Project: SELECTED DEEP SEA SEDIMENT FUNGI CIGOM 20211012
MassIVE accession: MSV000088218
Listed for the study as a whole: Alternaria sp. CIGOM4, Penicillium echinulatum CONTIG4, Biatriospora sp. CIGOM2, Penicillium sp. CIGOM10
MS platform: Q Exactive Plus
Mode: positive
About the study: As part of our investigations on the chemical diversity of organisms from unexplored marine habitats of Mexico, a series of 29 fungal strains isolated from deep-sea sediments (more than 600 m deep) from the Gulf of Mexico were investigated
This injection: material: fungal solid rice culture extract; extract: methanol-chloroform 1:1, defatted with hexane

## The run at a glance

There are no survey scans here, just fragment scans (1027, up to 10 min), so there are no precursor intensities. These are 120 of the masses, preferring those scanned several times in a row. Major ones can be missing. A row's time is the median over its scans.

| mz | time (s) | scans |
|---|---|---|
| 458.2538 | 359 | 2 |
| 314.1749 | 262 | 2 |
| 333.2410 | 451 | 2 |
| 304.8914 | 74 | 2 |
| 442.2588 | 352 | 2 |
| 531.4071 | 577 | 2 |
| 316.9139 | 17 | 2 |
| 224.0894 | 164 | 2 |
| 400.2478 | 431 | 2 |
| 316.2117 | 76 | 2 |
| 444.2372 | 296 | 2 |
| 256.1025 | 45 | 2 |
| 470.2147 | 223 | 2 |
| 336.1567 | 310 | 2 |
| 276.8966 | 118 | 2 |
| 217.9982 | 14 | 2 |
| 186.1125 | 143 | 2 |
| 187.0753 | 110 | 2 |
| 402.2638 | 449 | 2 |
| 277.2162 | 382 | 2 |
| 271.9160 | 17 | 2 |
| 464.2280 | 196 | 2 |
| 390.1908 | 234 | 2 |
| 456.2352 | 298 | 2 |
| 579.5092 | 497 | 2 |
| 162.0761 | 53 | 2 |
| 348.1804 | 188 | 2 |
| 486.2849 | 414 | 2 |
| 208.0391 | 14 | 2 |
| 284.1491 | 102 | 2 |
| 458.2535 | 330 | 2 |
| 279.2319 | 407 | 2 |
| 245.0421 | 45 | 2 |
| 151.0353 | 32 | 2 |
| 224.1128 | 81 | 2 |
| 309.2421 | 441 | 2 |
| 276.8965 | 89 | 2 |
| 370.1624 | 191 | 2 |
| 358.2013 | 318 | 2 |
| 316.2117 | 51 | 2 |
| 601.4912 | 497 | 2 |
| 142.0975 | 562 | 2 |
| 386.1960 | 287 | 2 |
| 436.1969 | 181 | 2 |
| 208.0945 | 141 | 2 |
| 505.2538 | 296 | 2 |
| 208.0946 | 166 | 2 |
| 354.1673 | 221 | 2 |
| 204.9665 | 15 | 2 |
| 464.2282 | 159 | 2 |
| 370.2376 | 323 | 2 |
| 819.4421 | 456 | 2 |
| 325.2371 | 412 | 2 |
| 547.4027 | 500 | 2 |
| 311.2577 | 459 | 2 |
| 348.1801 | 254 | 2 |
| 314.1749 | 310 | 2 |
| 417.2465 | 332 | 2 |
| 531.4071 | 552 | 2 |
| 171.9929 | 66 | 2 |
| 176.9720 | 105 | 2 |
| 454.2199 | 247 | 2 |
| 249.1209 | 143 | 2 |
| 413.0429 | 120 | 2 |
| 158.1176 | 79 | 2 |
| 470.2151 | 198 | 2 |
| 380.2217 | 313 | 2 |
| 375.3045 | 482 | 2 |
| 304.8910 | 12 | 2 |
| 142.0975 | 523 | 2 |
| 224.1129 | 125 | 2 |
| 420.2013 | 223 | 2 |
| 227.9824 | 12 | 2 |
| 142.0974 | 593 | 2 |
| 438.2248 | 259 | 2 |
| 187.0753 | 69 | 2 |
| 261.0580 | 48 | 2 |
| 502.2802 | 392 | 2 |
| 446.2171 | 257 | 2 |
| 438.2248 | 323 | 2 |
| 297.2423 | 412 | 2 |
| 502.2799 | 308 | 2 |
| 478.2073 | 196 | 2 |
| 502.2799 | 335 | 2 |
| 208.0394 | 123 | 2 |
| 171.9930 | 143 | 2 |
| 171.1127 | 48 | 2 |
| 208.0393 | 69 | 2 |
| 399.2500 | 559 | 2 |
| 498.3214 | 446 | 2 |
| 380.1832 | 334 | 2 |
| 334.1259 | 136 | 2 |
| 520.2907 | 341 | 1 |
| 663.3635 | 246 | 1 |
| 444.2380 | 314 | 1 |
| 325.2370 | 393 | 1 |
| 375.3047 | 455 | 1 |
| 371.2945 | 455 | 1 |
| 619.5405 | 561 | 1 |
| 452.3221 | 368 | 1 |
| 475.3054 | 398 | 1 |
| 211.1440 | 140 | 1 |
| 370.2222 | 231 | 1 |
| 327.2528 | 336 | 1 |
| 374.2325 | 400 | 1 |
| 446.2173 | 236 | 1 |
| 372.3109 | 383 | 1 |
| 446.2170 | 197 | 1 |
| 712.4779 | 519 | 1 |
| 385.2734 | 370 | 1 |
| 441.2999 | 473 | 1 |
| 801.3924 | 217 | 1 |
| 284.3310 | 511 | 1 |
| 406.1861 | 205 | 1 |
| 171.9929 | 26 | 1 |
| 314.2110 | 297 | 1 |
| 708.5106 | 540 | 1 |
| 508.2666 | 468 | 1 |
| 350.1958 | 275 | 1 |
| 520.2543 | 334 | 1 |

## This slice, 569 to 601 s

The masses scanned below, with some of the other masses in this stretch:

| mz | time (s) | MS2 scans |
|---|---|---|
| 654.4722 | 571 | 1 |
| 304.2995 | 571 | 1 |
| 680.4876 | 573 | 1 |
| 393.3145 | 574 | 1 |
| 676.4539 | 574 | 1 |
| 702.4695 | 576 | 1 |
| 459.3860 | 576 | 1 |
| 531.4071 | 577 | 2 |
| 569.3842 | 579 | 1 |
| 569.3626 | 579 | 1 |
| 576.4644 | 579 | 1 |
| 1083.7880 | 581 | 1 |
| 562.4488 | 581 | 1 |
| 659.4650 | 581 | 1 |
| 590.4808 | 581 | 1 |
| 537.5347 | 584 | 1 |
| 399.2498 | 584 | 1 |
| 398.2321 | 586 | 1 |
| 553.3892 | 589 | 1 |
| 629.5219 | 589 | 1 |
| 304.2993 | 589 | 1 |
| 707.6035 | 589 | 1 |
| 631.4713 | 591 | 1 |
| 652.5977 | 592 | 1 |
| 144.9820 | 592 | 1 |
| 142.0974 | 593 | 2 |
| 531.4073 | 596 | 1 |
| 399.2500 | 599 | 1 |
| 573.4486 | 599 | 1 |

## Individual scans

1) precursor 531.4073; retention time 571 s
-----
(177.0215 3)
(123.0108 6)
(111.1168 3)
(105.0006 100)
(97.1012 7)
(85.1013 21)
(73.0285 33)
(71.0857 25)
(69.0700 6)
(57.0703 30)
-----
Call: Likely CCCCCCCCCCCCOC(=O)CCSCCC(=O)OCCCCCCC(O)CCCCC or a close isomer (C30H58O5S, [M+H]+). Likely class: Carboxylic acids and derivatives.
Peak assignments:
  m/z 57.0703 C4H9+
  m/z 69.0700 C5H9+
  m/z 71.0857 C5H11+
  m/z 73.0285 C3H5O2+
  m/z 85.1013 C6H13+
  m/z 97.1012 C7H13+
  m/z 105.0006 C3H5O2S+
  m/z 123.0108 C3H7O3S+

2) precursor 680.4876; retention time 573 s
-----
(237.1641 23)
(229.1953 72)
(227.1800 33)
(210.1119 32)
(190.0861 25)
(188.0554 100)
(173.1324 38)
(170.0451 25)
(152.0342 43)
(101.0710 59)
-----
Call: Small ions: 170.0451 C7H8NO4+, 101.0710 C4H9N2O+. No formula scored well. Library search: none.

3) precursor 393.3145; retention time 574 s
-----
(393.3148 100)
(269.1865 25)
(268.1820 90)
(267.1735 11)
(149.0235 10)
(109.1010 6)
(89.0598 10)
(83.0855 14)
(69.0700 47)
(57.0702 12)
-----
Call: Tentatively Ergosta-4,6,8(14),22-tetraen-3-one, CC(C)C(C)C=CC(C)C1CCC2=C3C=CC4=CC(=O)CCC4(C)C3CCC21C (C28H40O, [M+H]+).
Peak assignments:
  m/z 57.0702 C4H9+
  m/z 69.0700 C5H9+
  m/z 83.0855 C6H11+
  m/z 109.1010 C8H13+
  m/z 267.1735 C19H23O+
  m/z 268.1820 C19H24O+•
  m/z 393.3148 C28H41O+ (precursor)
Structure candidates for C28H40O [M+H]+, most likely first:
  Ergosta-4,6,8(14),22-tetraen-3-one, CC(C)C(C)C=CC(C)C1CCC2=C3C=CC4=CC(=O)CCC4(C)C3CCC21C (0.65)
  none of these (0.35)

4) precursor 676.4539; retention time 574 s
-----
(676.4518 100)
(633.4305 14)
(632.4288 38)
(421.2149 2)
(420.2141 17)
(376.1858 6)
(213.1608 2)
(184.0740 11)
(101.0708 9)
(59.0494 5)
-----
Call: Ion formula probably C40H63NNaO6+. Another ion of the same compound would help confirm this.
Peak assignments:
  m/z 59.0494 C3H7O+
  m/z 376.1858 C19H29NaO6+•
  m/z 420.2141 C24H31NNaO4+
  m/z 676.4518 C40H63NNaO6+ (precursor)

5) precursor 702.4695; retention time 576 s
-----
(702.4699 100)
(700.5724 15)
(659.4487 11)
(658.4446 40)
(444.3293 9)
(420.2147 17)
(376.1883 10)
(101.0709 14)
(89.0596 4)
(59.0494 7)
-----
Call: Small ions: 101.0709 C4H9N2O+, 89.0596 C4H9O2+, 59.0494 C3H7O+. No formula scored well. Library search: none.

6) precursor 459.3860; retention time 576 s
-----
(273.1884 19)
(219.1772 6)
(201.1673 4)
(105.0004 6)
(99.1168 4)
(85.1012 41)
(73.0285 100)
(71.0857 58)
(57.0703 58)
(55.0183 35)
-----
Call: Small ions: 85.1012 C6H13+, 73.0285 C3H5O2+, 71.0857 C5H11+, 57.0703 C4H9+, 55.0183 C3H3O+. Tentative formulas, best first: C27H55O3S+, score 0.45. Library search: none.

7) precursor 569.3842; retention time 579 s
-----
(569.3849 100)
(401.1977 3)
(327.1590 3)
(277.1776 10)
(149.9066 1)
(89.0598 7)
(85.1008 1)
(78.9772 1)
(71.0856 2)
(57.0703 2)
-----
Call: Small ions: 89.0598 C4H9O2+, 85.1008 C6H13+, 71.0856 C5H11+, 57.0703 C4H9+. Tentative formulas, best first: C30H58NaO6S+, score 0.22; C36H49N4O2+, score 0.11. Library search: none.

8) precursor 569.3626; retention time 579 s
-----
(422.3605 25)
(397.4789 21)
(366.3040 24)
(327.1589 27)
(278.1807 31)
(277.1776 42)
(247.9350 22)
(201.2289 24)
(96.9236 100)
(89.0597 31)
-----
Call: Elutes with scan 1, and together they fit one molecule, C30H58O5S, as [M+H]+ there and [M+K]+ here. That would make the ion C30H58KO5S+.

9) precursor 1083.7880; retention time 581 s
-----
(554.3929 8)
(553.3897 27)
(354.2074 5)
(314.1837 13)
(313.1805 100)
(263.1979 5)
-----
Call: Comes out with scan 1, and the two masses fit one molecule, C30H58O5S, as [M+H]+ there and [2M+Na]+ here. Likely CCCCCCCCCCCCOC(=O)CCSCCC(=O)OCCCCCCC(O)CCCCC or a close isomer (C30H58O5S, [2M+Na]+). Likely class: Carboxylic acids and derivatives. Another ion of the same compound would help confirm this.
Peak assignments:
  m/z 263.1979 C15H28NaO2+

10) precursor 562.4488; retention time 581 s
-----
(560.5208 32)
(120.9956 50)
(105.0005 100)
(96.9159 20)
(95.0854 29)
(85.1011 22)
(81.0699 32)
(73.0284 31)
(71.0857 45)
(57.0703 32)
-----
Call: Small ions: 95.0854 C7H11+, 85.1011 C6H13+, 81.0699 C6H9+, 73.0284 C3H5O2+, 71.0857 C5H11+, 57.0703 C4H9+. Tentative formulas, best first: C31H64NO5S+, score 0.09. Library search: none.

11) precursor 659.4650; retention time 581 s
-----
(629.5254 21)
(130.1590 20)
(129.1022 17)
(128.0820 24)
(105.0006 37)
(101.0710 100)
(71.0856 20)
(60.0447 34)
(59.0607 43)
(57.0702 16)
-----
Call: Small ions: 130.1590 C8H20N+, 129.1022 C6H13N2O+, 128.0820 C5H10N3O+, 101.0710 C4H9N2O+, 71.0856 C5H11+, 60.0447 C2H6NO+, 59.0607 C2H7N2+, 57.0702 C4H9+. No formula scored well. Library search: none.

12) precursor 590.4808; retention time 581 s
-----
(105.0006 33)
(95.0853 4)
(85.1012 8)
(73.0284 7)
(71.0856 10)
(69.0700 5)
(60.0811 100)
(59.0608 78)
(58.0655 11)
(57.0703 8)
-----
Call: Small ions: 85.1012 C6H13+, 73.0284 C3H5O2+, 71.0856 C5H11+, 60.0811 C3H10N+, 59.0608 C2H7N2+, 58.0655 C3H8N+, 57.0703 C4H9+. No formula scored well. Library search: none.

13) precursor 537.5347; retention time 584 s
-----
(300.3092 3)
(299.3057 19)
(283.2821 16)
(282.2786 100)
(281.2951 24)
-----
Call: [M+H]+ of C34H68N2O2; a weak lead is N-[2-(hexadecanoylamino)ethyl]hexadecanamide, CCCCCCCCCCCCCCCC(=O)NCCNC(=O)CCCCCCCCCCCCCCC or something close to it. Likely class: Fatty Acyls.
Peak assignments:
  m/z 281.2951 C18H37N2+
  m/z 282.2786 C18H36NO+
  m/z 299.3057 C18H39N2O+

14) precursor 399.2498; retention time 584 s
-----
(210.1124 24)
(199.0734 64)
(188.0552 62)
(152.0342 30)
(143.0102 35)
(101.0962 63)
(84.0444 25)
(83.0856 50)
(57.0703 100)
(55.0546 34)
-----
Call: Tentatively Tri(butoxyethyl)phosphate, CCCCOCCOP(=O)(OCCOCCCC)OCCOCCCC (C18H39O7P, [M+H]+). Likely class: Organic phosphoric acids and derivatives.
Peak assignments:
  m/z 55.0546 C4H7+
  m/z 57.0703 C4H9+
  m/z 83.0856 C6H11+
  m/z 101.0962 C6H13O+
  m/z 143.0102 C2H8O5P+
  m/z 199.0734 C6H16O5P+
Structure candidates for C18H39O7P [M+H]+, most likely first:
  Tri(butoxyethyl)phosphate, CCCCOCCOP(=O)(OCCOCCCC)OCCOCCCC (0.61)
  tris(2-butan-2-yloxyethyl) phosphate, CCC(C)OCCOP(=O)(OCCOC(C)CC)OCCOC(C)CC (0.06)
  tris[2-(2-methylpropoxy)ethyl] phosphate, CC(C)COCCOP(=O)(OCCOCC(C)C)OCCOCC(C)C (0.03)
  none of these (0.30)

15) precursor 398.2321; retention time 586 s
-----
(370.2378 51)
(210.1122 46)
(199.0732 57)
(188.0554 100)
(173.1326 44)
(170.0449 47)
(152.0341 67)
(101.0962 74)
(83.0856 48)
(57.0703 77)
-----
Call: Ion formula C24H32NO4+; adduct and structure open. Another ion of the same compound would help confirm this.
Peak assignments:
  m/z 57.0703 C4H9+
  m/z 83.0856 C6H11+
  m/z 101.0962 C6H13O+
  m/z 152.0341 C7H6NO3+
  m/z 170.0449 C7H8NO4+
  m/z 210.1122 C11H16NO3+
  m/z 370.2378 C23H32NO3+ (loss of CO)

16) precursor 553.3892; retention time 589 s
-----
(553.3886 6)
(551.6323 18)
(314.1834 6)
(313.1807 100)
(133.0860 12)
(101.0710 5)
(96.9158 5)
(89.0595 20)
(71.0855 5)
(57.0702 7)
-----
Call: [M+Na]+ of C30H58O5S; a weak lead is CCCCCCCCCCCCOC(=O)CCSCCC(=O)OCCCCCCC(O)CCCCC or something close to it. Likely class: Carboxylic acids and derivatives. Another ion of the same compound would help confirm this.
Peak assignments:
  m/z 57.0702 C4H9+
  m/z 71.0855 C5H11+
  m/z 313.1807 C15H30NaO3S+
  m/z 553.3886 C30H58NaO5S+ (precursor)

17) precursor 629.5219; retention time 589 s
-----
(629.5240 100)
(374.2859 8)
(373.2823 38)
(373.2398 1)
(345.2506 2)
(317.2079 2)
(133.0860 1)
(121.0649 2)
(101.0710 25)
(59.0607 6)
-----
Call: Small ions: 121.0649 C8H9O+, 101.0710 C4H9N2O+, 59.0607 C2H7N2+. No formula scored well. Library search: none.

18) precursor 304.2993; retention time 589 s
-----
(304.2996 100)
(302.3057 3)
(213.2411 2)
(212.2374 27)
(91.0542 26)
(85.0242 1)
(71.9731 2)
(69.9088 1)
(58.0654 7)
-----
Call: Likely Benzododecinium, CCCCCCCCCCCC[N+](C)(C)Cc1ccccc1 or a close isomer (C21H38N, [M]+). Likely class: Benzene and substituted derivatives.
Peak assignments:
  m/z 58.0654 C3H8N+
  m/z 91.0542 C7H7+
  m/z 212.2374 C14H30N+ (loss of C7H8)
  m/z 304.2996 C21H38N+ (precursor)

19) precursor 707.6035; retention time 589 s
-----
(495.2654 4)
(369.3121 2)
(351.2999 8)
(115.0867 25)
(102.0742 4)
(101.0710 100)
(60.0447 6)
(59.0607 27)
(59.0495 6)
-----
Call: Small ions: 115.0867 C5H11N2O+, 101.0710 C4H9N2O+, 60.0447 C2H6NO+, 59.0607 C2H7N2+, 59.0495 C3H7O+. No formula scored well. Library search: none.

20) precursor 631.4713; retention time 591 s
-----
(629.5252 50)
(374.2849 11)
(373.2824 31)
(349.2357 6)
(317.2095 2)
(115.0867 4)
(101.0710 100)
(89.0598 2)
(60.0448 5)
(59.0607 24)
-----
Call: Small ions: 101.0710 C4H9N2O+, 60.0448 C2H6NO+, 59.0607 C2H7N2+. No formula scored well. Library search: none.

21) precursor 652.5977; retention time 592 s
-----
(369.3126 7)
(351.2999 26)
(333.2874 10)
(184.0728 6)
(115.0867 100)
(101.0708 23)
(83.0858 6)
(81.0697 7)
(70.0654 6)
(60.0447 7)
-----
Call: Small ions: 115.0867 C5H11N2O+, 101.0708 C4H9N2O+, 83.0858 C6H11+, 81.0697 C6H9+, 70.0654 C4H8N+, 60.0447 C2H6NO+. No formula scored well. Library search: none.

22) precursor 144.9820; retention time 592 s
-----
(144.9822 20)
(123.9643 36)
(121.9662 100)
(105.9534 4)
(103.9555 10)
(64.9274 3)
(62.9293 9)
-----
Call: Reads as inorganic or metal-containing ion.

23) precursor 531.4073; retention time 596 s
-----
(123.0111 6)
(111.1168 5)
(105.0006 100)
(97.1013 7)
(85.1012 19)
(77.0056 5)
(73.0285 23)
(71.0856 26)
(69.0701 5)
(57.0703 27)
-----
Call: Likely CCCCCCCCCCCCOC(=O)CCSCCC(=O)OCCCCCCC(O)CCCCC or a close isomer (C30H58O5S, [M+H]+). Likely class: Carboxylic acids and derivatives.
Peak assignments:
  m/z 57.0703 C4H9+
  m/z 69.0701 C5H9+
  m/z 71.0856 C5H11+
  m/z 73.0285 C3H5O2+
  m/z 77.0056 C2H5OS+
  m/z 85.1012 C6H13+
  m/z 97.1013 C7H13+
  m/z 105.0006 C3H5O2S+
  m/z 111.1168 C8H15+
  m/z 123.0111 C3H7O3S+

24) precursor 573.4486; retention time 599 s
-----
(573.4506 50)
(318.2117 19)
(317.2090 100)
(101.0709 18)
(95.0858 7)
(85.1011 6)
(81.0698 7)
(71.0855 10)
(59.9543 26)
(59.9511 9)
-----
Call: Ion formula probably C34H62NaO5+.
Peak assignments:
  m/z 71.0855 C5H11+
  m/z 81.0698 C6H9+
  m/z 85.1011 C6H13+
  m/z 95.0858 C7H11+
  m/z 317.2090 C18H30NaO3+
  m/z 573.4506 C34H62NaO5+ (precursor)
Structure candidates for C34H62O5 [M+Na]+, most likely first:
  CCCCCCCCCCCCCCCC(=O)OC1C=CC(=O)OC(CCCCC)CCCCCC(O)CC1 (in silico) (0.05)
  CCCCCCCCCCCCCCCC(=O)OC1C=CC(=O)OC(C)CCCCCCCCCCCC1O (in silico) (0.04)
  CCCCCC=CC1OC1C(CCCCCCCC(=O)O)OC(=O)CCCCCCCCCCCCCCC (in silico) (0.03)
  none of these (0.88)

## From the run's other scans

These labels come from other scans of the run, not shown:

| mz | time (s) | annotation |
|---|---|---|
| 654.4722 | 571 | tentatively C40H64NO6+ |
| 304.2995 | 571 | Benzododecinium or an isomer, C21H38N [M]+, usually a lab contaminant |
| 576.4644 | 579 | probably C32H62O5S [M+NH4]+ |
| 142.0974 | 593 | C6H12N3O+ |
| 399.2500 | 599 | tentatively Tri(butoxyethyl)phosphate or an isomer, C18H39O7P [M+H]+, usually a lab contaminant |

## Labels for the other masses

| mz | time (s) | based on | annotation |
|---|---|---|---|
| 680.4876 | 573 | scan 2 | not assigned |
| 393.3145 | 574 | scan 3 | tentatively Ergosta-4,6,8(14),22-tetraen-3-one, C28H40O [M+H]+ |
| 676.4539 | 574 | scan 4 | tentatively C40H63NNaO6+ |
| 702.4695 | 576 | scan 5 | not assigned |
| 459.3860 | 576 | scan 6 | not assigned |
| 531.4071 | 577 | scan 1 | likely CCCCCCCCCCCCOC(=O)CCSCCC(=O)OCCCCCCC(O)CCCCC or an isomer, C30H58O5S [M+H]+, usually a lab contaminant |
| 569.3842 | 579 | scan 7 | not assigned |
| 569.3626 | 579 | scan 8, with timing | probably [M+K]+ of the molecule that gives 531.4071 (likely CCCCCCCCCCCCOC(=O)CCSCCC(=O)OCCCCCCC(O)CCCCC or an isomer), usually a lab contaminant |
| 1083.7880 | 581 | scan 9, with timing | probably [2M+Na]+ of the molecule that gives 531.4071 (likely CCCCCCCCCCCCOC(=O)CCSCCC(=O)OCCCCCCC(O)CCCCC or an isomer), usually a lab contaminant |
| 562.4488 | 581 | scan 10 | not assigned |
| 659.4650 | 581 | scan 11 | not assigned |
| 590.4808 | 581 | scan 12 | not assigned |
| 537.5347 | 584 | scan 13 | tentatively N-[2-(hexadecanoylamino)ethyl]hexadecanamide or an isomer, C34H68N2O2 [M+H]+, usually a lab contaminant |
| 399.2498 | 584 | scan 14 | tentatively Tri(butoxyethyl)phosphate, C18H39O7P [M+H]+, usually a lab contaminant |
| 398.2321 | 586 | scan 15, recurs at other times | probably C24H32NO4+ (perhaps background, or a peak's tail) |
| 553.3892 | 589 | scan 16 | tentatively CCCCCCCCCCCCOC(=O)CCSCCC(=O)OCCCCCCC(O)CCCCC or an isomer, C30H58O5S [M+Na]+, usually a lab contaminant |
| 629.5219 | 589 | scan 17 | not assigned |
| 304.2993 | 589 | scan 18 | likely Benzododecinium or an isomer, C21H38N [M]+, usually a lab contaminant |
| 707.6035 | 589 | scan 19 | not assigned |
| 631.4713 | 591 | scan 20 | not assigned |
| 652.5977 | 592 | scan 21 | not assigned |
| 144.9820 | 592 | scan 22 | probably an inorganic or metal-containing ion |
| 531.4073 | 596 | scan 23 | likely CCCCCCCCCCCCOC(=O)CCSCCC(=O)OCCCCCCC(O)CCCCC or an isomer, C30H58O5S [M+H]+, usually a lab contaminant |
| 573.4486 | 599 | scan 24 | tentatively C34H62NaO5+ |

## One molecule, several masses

- At 577 s, 3 masses probably come from one molecule, likely CCCCCCCCCCCCOC(=O)CCSCCC(=O)OCCCCCCC(O)CCCCC or an isomer (C30H58O5S), usually a lab contaminant: 531.4071 [M+H]+, 569.3626 [M+K]+ and 1083.7880 [2M+Na]+.